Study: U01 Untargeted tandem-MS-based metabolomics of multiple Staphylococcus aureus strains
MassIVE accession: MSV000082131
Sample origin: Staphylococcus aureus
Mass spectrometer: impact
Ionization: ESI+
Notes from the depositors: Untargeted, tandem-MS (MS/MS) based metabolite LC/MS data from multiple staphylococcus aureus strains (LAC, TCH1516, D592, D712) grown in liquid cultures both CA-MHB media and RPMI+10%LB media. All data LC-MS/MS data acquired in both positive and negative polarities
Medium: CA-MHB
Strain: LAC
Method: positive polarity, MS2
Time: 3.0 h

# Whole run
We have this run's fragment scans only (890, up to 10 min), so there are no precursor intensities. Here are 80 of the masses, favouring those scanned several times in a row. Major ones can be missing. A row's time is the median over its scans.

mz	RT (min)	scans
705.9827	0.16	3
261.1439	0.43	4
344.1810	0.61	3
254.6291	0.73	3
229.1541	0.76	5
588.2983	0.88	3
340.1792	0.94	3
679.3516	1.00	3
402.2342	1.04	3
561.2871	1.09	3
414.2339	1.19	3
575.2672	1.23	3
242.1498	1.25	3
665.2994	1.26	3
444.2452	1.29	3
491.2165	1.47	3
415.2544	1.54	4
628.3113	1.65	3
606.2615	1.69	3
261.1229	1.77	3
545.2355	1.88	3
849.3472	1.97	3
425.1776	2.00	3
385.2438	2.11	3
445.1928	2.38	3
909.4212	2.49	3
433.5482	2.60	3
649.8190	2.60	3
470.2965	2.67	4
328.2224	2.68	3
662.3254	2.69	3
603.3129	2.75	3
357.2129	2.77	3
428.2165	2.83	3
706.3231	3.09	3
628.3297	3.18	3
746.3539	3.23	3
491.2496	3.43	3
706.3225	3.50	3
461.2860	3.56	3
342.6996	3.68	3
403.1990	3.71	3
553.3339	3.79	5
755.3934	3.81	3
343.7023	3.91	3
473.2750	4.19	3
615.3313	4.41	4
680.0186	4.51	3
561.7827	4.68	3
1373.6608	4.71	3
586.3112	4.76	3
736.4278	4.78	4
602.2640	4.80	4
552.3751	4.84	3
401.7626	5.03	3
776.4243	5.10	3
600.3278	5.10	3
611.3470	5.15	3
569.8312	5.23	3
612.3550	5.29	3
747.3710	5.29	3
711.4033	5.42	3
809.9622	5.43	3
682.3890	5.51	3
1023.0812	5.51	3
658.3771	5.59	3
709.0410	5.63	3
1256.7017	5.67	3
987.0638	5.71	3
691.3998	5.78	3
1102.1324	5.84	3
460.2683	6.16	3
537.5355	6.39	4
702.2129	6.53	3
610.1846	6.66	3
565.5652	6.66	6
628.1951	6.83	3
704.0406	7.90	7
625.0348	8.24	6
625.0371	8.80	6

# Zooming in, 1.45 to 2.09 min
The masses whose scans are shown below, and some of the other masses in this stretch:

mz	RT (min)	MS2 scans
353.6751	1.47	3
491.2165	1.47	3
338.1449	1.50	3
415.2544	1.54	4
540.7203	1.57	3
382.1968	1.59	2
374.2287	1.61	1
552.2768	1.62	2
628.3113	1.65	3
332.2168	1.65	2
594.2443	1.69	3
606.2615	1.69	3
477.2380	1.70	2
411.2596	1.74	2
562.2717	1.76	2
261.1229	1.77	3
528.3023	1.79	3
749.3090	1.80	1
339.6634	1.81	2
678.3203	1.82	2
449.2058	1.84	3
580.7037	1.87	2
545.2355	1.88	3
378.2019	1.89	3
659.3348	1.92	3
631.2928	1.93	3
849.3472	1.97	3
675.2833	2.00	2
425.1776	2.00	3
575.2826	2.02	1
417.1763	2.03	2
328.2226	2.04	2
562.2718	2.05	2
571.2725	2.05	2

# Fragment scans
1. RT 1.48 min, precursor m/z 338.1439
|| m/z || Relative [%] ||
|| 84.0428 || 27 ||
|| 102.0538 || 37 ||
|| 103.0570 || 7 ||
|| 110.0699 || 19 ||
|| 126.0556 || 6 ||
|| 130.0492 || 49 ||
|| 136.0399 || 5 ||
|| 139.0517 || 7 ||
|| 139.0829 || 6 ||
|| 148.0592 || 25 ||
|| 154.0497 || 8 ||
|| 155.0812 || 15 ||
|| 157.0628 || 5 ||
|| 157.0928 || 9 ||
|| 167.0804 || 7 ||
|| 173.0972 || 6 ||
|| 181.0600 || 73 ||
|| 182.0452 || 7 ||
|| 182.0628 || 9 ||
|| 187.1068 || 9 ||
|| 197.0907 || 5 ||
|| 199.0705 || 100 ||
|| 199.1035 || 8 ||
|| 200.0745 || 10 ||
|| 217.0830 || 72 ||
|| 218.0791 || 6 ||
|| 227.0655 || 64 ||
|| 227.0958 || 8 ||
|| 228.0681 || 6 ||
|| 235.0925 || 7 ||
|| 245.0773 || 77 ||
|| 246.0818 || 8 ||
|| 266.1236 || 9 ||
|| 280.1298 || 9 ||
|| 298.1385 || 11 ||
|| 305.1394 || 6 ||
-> Fragments with one fitting formula: 130.0492 C5H8NO3+, 126.0556 C6H8NO2+, 102.0538 C4H8NO2+. No confident formula. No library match.

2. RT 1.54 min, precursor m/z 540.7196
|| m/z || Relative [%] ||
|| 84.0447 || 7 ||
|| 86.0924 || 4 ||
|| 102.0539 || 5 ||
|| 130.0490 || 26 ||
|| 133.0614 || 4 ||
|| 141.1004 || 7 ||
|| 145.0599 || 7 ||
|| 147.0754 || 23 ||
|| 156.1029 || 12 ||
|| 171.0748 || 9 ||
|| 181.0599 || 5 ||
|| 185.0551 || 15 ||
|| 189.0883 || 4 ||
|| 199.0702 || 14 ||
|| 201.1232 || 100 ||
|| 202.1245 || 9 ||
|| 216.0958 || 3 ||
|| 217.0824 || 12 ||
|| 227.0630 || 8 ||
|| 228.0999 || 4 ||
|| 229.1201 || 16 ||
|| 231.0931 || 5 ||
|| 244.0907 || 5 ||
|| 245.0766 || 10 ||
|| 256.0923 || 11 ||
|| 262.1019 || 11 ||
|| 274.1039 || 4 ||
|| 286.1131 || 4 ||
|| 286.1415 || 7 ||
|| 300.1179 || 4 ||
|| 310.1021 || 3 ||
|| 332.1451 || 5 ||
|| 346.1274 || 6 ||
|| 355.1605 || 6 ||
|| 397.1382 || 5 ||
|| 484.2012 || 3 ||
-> Fragments with one fitting formula: 130.0490 C5H8NO3+, 102.0539 C4H8NO2+, 84.0447 C4H6NO+. No confident formula. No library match.

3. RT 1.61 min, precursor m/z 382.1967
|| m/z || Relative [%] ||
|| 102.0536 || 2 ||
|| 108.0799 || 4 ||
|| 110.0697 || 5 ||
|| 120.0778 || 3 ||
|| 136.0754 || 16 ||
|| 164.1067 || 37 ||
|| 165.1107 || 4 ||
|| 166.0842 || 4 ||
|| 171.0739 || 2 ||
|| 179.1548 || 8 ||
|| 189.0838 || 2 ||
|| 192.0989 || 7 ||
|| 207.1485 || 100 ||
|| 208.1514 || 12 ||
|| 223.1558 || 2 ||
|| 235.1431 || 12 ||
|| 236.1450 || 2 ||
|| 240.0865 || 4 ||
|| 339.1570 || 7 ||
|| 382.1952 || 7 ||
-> Tentative composition C18H28N3O6+.
Annotated peaks:
- 382.1952 C18H28N3O6+ (precursor)
- 240.0865 C11H14NO5+
- 235.1431 C13H19N2O2+
- 207.1485 C12H19N2O+
- 179.1548 C11H19N2+
- 164.1067 C10H14NO+
- 136.0754 C8H10NO+
- 110.0697 C5H8N3+
- 108.0799 C7H10N+

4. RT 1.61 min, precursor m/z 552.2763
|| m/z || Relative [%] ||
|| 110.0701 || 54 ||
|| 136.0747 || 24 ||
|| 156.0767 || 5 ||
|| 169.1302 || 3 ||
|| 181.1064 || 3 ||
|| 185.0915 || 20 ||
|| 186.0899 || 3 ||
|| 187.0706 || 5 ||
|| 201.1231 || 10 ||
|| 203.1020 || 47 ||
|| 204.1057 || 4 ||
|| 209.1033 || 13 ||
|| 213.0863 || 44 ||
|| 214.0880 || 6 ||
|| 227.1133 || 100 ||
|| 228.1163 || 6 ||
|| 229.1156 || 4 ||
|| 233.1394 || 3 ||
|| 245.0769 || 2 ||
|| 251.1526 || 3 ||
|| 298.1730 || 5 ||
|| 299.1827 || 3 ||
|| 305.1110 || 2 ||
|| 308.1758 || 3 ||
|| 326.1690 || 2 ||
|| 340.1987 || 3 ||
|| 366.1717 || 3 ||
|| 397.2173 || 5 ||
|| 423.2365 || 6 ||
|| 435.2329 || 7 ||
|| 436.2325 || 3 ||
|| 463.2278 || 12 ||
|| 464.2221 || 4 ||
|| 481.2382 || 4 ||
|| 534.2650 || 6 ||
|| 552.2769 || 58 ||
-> Ion C24H38N7O8+, likely [M+H]+ of C24H37N7O8; structure open.
Annotated peaks:
- 552.2769 C24H38N7O8+ (precursor)
- 534.2650 C24H36N7O7+
- 481.2382 C21H33N6O7+
- 464.2221 C20H30N7O6+
- 463.2278 C21H31N6O6+
- 435.2329 C20H31N6O5+
- 209.1033 C9H13N4O2+
- 201.1231 C9H17N2O3+
- 185.0915 C8H13N2O3+
- 156.0767 C6H10N3O2+
- 136.0747 C8H10NO+
- 110.0701 C5H8N3+

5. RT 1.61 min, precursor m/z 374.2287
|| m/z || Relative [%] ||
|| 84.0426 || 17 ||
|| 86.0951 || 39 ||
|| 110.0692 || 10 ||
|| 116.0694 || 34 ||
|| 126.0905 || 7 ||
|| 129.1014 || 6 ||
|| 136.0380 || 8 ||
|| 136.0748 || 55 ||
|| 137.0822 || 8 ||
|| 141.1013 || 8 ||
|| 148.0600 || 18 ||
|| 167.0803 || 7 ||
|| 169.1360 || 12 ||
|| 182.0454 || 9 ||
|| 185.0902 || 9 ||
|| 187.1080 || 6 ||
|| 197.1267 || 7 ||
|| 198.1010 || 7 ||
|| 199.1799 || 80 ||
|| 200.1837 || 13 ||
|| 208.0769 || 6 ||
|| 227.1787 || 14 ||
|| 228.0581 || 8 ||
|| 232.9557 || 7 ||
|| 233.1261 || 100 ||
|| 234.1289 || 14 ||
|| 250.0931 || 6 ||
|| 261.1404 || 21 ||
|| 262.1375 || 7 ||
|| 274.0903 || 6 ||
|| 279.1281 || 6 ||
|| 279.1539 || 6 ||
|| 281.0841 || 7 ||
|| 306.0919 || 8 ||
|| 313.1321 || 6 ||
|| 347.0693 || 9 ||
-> Ion C17H32N3O6+, likely [M+H]+ of C17H31N3O6; structure open. A better scan would help confirm this.
Annotated peaks:
- 279.1539 C11H23N2O6+
- 262.1375 C10H20N3O5+
- 199.1799 C11H23N2O+
- 198.1010 C12H12N3+
- 197.1267 C10H17N2O2+
- 187.1080 C8H15N2O3+
- 185.0902 C8H13N2O3+
- 182.0454 C8H8NO4+
- 167.0803 C8H11N2O2+
- 148.0600 C5H10NO4+
- 141.1013 C7H13N2O+
- 136.0748 C8H10NO+
- 136.0380 C7H6NO2+
- 129.1014 C6H13N2O+
- 126.0905 C7H12NO+
- 116.0694 C5H10NO2+
- 86.0951 C5H12N+
- 84.0426 C4H6NO+
Structure candidates for C17H31N3O6 [M+H]+, most likely first:
- Leu-Leu-Glu, CC(C)CC(N)C(=O)NC(CC(C)C)C(=O)NC(CCC(=O)O)C(=O)O (0.16)
- Ile-Ile-Glu, CCC(C)C(N)C(=O)NC(C(=O)NC(CCC(=O)O)C(=O)O)C(C)CC (0.09)
- Leu-Ile-Glu, CCC(C)C(NC(=O)C(N)CC(C)C)C(=O)NC(CCC(=O)O)C(=O)O (0.06)
- Ile-Leu-Glu, CCC(C)C(N)C(=O)NC(CC(C)C)C(=O)NC(CCC(=O)O)C(=O)O (0.06)
- other (0.63)

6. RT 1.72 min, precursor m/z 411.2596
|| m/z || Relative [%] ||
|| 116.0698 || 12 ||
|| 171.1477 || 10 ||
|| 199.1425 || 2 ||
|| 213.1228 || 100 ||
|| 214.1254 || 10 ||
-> [M+H]+ of C20H34N4O5; probably CC(C)C(N)C(=O)NC(C(=O)N1CCCC1C(=O)N1CCCC1C(=O)O)C(C)C or a near isomer.
Annotated peaks:
- 213.1228 C10H17N2O3+
- 171.1477 C9H19N2O+
- 116.0698 C5H10NO2+

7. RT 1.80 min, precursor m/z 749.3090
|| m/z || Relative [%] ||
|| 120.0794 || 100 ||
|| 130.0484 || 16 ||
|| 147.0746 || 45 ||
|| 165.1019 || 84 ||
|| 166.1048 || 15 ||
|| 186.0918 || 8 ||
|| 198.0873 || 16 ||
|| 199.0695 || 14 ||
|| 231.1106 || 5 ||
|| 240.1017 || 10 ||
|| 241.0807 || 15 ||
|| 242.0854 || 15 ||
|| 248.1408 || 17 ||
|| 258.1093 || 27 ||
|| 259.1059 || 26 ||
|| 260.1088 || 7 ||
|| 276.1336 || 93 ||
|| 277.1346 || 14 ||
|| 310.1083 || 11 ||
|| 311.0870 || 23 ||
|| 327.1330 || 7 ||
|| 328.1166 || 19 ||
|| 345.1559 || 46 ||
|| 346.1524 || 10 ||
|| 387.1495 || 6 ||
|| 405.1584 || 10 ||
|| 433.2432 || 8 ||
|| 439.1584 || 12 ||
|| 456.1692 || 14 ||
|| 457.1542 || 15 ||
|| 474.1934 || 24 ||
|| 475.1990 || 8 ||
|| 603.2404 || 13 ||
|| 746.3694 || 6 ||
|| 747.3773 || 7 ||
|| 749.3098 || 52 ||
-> Tentative composition C32H45N8O13+.
Annotated peaks:
- 749.3098 C32H45N8O13+ (precursor)
- 276.1336 C14H18N3O3+
- 248.1408 C18H18N+
- 240.1017 C15H14NO2+
- 199.0695 C8H11N2O4+
- 198.0873 C8H12N3O3+
- 186.0918 C12H12NO+
- 165.1019 C9H13N2O+
- 130.0484 C5H8NO3+
- 120.0794 C8H10N+
Structure candidates for C32H44N8O13 [M+H]+, most likely first:
- C=C(NC(=O)C(CCC(N)=O)NC(=O)C(N)Cc1ccccc1)C(=O)NC(CCC(=O)O)C(=O)NC(CCC(=O)O)C(=O)NC(CCC(N)=O)C(=O)O (in silico) (0.12)
- other (0.88)

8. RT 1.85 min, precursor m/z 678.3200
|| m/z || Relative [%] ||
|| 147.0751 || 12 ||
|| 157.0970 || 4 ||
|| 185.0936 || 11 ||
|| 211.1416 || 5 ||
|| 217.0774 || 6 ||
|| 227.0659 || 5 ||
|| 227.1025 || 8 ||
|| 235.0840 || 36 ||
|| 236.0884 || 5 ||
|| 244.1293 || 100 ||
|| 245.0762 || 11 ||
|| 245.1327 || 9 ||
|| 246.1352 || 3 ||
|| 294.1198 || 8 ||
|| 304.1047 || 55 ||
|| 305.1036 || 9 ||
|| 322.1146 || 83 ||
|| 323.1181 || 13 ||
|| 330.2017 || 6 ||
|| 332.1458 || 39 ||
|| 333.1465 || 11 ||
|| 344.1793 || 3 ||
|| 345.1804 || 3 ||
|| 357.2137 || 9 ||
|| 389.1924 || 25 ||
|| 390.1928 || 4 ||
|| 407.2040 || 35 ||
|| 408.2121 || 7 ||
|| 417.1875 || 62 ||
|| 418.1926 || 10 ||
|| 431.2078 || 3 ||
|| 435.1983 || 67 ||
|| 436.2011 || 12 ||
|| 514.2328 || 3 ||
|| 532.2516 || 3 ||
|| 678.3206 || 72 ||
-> Tentative composition C29H44N9O10+.
Annotated peaks:
- 678.3206 C29H44N9O10+ (precursor)
- 157.0970 C7H13N2O2+
- 147.0751 C5H11N2O3+

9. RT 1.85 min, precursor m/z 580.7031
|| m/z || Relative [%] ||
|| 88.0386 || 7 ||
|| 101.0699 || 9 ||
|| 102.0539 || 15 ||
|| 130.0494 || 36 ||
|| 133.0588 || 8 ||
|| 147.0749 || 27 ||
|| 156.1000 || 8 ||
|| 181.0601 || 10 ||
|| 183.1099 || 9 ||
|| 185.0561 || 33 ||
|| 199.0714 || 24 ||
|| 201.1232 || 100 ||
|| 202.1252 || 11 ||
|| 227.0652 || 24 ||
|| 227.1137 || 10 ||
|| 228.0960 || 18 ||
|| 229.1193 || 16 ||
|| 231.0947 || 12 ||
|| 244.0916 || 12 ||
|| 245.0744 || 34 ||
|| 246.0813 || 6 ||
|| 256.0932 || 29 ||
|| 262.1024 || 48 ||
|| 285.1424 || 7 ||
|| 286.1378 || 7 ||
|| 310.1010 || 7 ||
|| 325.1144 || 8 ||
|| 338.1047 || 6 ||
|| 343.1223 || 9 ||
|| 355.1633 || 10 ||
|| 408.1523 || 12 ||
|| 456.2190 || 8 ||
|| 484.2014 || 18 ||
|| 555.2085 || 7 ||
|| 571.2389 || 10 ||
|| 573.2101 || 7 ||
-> Fragments with one fitting formula: 147.0749 C5H11N2O3+, 130.0494 C5H8NO3+, 102.0539 C4H8NO2+, 101.0699 C4H9N2O+, 88.0386 C3H6NO2+. No confident formula. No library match.

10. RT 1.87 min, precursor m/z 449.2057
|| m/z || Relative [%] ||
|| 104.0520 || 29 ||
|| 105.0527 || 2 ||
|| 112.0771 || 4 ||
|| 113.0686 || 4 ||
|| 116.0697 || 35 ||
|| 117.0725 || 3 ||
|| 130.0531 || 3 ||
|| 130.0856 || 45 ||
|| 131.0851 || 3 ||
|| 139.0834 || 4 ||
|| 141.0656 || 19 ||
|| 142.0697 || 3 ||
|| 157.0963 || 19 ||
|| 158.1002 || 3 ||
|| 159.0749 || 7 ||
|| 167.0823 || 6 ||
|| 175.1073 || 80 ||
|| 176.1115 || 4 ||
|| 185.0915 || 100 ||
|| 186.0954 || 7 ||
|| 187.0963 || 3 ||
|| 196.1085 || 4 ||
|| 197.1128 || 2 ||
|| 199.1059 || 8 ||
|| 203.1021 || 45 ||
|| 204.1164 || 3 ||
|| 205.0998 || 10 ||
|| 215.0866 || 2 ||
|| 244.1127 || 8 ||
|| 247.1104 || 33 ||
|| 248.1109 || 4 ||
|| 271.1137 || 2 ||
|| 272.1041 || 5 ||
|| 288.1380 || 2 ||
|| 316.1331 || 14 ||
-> Tentatively CSCCC(NC(=O)C(NC(=O)C(N)C(C)O)C(C)O)C(=O)N1CCCC1C(=O)O or a related isomer (C18H32N4O7S, [M+H]+). Likely class: Carboxylic acids and derivatives.
Annotated peaks:
- 272.1041 C11H18N3O3S+
- 247.1104 C10H19N2O3S+
- 203.1021 C8H15N2O4+
- 199.1059 C9H15N2O3+
- 185.0915 C8H13N2O3+
- 175.1073 C7H15N2O3+
- 159.0749 C6H11N2O3+
- 157.0963 C7H13N2O2+
- 141.0656 C6H9N2O2+
- 130.0856 C6H12NO2+
- 116.0697 C5H10NO2+
- 104.0520 C4H10NS+

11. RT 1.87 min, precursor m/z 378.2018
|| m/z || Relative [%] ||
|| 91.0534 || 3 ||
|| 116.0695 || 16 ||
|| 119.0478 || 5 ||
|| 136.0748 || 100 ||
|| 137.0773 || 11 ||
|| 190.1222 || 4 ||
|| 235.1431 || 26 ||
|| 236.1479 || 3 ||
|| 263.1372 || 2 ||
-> [M+H]+ of C19H27N3O5; probably Tyr-Val-Pro, CC(C)C(NC(=O)C(N)Cc1ccc(O)cc1)C(=O)N1CCCC1C(=O)O or a near isomer. Likely class: Carboxylic acids and derivatives.
Annotated peaks:
- 235.1431 C13H19N2O2+
- 136.0748 C8H10NO+
- 119.0478 C8H7O+
- 116.0695 C5H10NO2+

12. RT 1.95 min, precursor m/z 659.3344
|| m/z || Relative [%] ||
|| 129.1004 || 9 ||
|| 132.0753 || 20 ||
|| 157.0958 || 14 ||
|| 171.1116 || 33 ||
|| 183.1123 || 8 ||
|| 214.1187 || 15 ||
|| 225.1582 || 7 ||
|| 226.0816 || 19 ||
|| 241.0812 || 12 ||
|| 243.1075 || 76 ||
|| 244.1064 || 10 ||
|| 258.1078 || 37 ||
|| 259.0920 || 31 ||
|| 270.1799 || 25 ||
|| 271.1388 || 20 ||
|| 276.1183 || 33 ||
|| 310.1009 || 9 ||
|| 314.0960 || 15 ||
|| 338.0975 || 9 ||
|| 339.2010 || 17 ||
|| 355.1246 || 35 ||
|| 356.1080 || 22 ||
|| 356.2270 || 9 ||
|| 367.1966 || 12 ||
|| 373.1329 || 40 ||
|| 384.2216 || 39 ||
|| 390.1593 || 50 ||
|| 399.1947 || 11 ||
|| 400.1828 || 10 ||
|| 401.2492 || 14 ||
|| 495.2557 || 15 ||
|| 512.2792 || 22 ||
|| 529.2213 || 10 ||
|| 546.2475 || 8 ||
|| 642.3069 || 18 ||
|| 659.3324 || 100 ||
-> Ion C27H47N8O11+, likely [M+H]+ of C27H46N8O11; structure open.
Annotated peaks:
- 659.3324 C27H47N8O11+ (precursor)
- 642.3069 C27H44N7O11+
- 546.2475 C21H36N7O10+
- 529.2213 C21H33N6O10+
- 373.1329 C14H21N4O8+
- 270.1799 C13H24N3O3+
- 244.1064 C13H14N3O2+
- 225.1582 C12H21N2O2+
- 183.1123 C9H15N2O2+
- 171.1116 C8H15N2O2+
- 157.0958 C7H13N2O2+
- 132.0753 C4H10N3O2+
Structure candidates for C27H46N8O11 [M+H]+, most likely first:
- CCC(C)C(N)C(=O)NCC(=O)NC(C(=O)NC(CC(N)=O)C(=O)NC(CCC(N)=O)C(=O)NC(CCC(=O)O)C(=O)O)C(C)C (in silico) (0.16)
- other (0.84)

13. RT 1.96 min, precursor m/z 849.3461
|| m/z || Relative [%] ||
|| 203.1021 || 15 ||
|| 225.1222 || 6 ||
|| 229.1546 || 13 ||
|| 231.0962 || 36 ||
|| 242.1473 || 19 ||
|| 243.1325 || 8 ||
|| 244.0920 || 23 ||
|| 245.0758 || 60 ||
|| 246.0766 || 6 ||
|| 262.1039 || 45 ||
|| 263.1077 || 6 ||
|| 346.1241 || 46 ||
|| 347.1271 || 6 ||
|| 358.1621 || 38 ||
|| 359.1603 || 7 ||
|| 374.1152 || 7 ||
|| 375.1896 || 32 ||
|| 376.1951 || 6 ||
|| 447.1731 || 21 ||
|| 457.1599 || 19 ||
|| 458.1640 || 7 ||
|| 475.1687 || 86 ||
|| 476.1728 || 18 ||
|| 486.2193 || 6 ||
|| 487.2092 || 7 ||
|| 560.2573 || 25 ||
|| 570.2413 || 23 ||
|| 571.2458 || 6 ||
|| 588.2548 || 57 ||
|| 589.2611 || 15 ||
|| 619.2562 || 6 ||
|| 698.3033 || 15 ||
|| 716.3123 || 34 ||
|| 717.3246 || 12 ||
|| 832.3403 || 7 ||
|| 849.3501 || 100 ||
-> Tentative composition C33H53N8O18+.
Annotated peaks:
- 849.3501 C33H53N8O18+ (precursor)
- 229.1546 C11H21N2O3+
- 225.1222 C11H17N2O3+

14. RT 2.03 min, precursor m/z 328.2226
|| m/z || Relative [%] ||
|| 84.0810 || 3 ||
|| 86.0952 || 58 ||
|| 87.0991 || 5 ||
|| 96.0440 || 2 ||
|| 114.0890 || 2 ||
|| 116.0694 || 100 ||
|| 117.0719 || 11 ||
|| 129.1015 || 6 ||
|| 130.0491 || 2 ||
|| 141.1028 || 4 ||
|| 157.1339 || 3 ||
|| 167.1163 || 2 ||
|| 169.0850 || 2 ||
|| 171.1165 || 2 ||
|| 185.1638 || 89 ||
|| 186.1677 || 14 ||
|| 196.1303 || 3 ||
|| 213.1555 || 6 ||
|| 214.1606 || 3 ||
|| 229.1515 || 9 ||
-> Ion C16H30N3O4+, likely [M+H]+ of C16H29N3O4; structure open. Likely class: Carboxylic acids and derivatives.
Annotated peaks:
- 229.1515 C11H21N2O3+
- 185.1638 C10H21N2O+
- 129.1015 C6H13N2O+
- 116.0694 C5H10NO2+
- 86.0952 C5H12N+
Structure candidates for C16H29N3O4 [M+H]+, most likely first:
- Ile-Val-Pro, CCC(C)C(N)C(=O)NC(C(=O)N1CCCC1C(=O)O)C(C)C (0.10)
- Val-Ile-Pro, CCC(C)C(NC(=O)C(N)C(C)C)C(=O)N1CCCC1C(=O)O (0.08)
- Leu-Val-Pro, CC(C)CC(N)C(=O)NC(C(=O)N1CCCC1C(=O)O)C(C)C (0.06)
- Val-Leu-Pro, CC(C)CC(NC(=O)C(N)C(C)C)C(=O)N1CCCC1C(=O)O (0.04)
- other (0.72)

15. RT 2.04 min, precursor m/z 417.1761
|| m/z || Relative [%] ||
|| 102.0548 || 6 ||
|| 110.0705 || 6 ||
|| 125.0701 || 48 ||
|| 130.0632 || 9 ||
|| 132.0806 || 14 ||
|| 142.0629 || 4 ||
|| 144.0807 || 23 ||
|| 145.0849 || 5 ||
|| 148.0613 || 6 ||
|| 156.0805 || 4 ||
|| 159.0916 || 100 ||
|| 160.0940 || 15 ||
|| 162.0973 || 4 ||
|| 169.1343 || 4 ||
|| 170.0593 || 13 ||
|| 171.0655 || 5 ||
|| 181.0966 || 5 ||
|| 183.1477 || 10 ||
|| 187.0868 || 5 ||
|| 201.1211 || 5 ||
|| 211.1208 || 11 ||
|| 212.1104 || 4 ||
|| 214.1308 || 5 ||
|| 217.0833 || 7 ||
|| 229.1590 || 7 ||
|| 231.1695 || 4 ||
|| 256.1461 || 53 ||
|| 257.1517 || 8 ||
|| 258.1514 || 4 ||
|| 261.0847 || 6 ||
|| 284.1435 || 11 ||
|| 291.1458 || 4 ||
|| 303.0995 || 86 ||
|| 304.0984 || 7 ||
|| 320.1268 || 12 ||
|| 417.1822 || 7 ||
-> [M+H]+ of C20H24N4O6; probably O=C(O)CC(NC(=O)C(Cc1c[nH]c2ccccc12)NC(=O)C1CCCN1)C(=O)O or a near isomer.
Annotated peaks:
- 261.0847 C13H13N2O4+
- 229.1590 C16H21O+
- 211.1208 C14H15N2+
- 201.1211 C9H17N2O3+
- 187.0868 C11H11N2O+
- 183.1477 C10H19N2O+
- 181.0966 C9H13N2O2+
- 170.0593 C11H8NO+
- 159.0916 C10H11N2+
- 156.0805 C11H10N+
- 144.0807 C10H10N+
- 132.0806 C9H10N+
- 130.0632 C9H8N+
- 125.0701 C6H9N2O+
- 110.0705 C5H8N3+
- 102.0548 C4H8NO2+

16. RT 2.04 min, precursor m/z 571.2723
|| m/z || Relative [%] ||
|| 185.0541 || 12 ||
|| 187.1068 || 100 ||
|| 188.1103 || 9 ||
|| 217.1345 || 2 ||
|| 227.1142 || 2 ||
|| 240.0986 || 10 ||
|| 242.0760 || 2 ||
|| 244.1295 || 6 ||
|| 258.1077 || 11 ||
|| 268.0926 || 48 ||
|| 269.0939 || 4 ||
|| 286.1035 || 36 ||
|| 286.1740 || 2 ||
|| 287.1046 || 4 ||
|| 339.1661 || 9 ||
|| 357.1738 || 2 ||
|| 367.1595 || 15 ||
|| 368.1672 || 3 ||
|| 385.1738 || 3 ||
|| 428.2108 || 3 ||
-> Ion C24H39N6O10+, likely [M+H]+ of C24H38N6O10; structure open.
Annotated peaks:
- 268.0926 C11H14N3O5+
- 258.1077 C10H16N3O5+
- 187.1068 C8H15N2O3+
- 185.0541 C7H9N2O4+

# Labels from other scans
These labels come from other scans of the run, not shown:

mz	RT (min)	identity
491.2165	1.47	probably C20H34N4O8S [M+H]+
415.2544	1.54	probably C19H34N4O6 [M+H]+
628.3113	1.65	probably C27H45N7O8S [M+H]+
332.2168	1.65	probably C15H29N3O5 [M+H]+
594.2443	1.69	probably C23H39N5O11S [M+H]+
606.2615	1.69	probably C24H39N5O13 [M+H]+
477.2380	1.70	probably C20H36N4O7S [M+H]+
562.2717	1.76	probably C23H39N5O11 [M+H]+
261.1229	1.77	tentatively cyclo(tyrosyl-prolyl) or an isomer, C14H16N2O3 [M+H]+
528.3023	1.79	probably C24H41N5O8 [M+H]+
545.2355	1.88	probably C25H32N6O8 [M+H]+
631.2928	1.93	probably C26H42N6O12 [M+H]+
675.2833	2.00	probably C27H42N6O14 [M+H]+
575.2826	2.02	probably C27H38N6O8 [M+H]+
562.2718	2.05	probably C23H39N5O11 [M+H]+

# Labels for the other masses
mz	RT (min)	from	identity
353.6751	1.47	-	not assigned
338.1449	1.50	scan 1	not assigned
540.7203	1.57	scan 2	not assigned
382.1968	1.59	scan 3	tentatively C18H28N3O6+
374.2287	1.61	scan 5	probably C17H31N3O6 [M+H]+
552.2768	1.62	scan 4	probably C24H37N7O8 [M+H]+
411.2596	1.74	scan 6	likely CC(C)C(N)C(=O)NC(C(=O)N1CCCC1C(=O)N1CCCC1C(=O)O)C(C)C or an isomer, C20H34N4O5 [M+H]+
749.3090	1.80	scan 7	tentatively C32H45N8O13+
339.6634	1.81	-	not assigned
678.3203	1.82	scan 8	tentatively C29H44N9O10+
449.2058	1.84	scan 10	tentatively CSCCC(NC(=O)C(NC(=O)C(N)C(C)O)C(C)O)C(=O)N1CCCC1C(=O)O or an isomer, C18H32N4O7S [M+H]+
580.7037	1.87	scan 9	not assigned
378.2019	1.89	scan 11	likely Tyr-Val-Pro or an isomer, C19H27N3O5 [M+H]+
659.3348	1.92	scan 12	probably C27H46N8O11 [M+H]+
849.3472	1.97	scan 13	tentatively C33H53N8O18+
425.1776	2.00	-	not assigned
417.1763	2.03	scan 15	likely O=C(O)CC(NC(=O)C(Cc1c[nH]c2ccccc12)NC(=O)C1CCCN1)C(=O)O or an isomer, C20H24N4O6 [M+H]+
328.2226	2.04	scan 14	probably C16H29N3O4 [M+H]+
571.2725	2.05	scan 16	probably C24H38N6O10 [M+H]+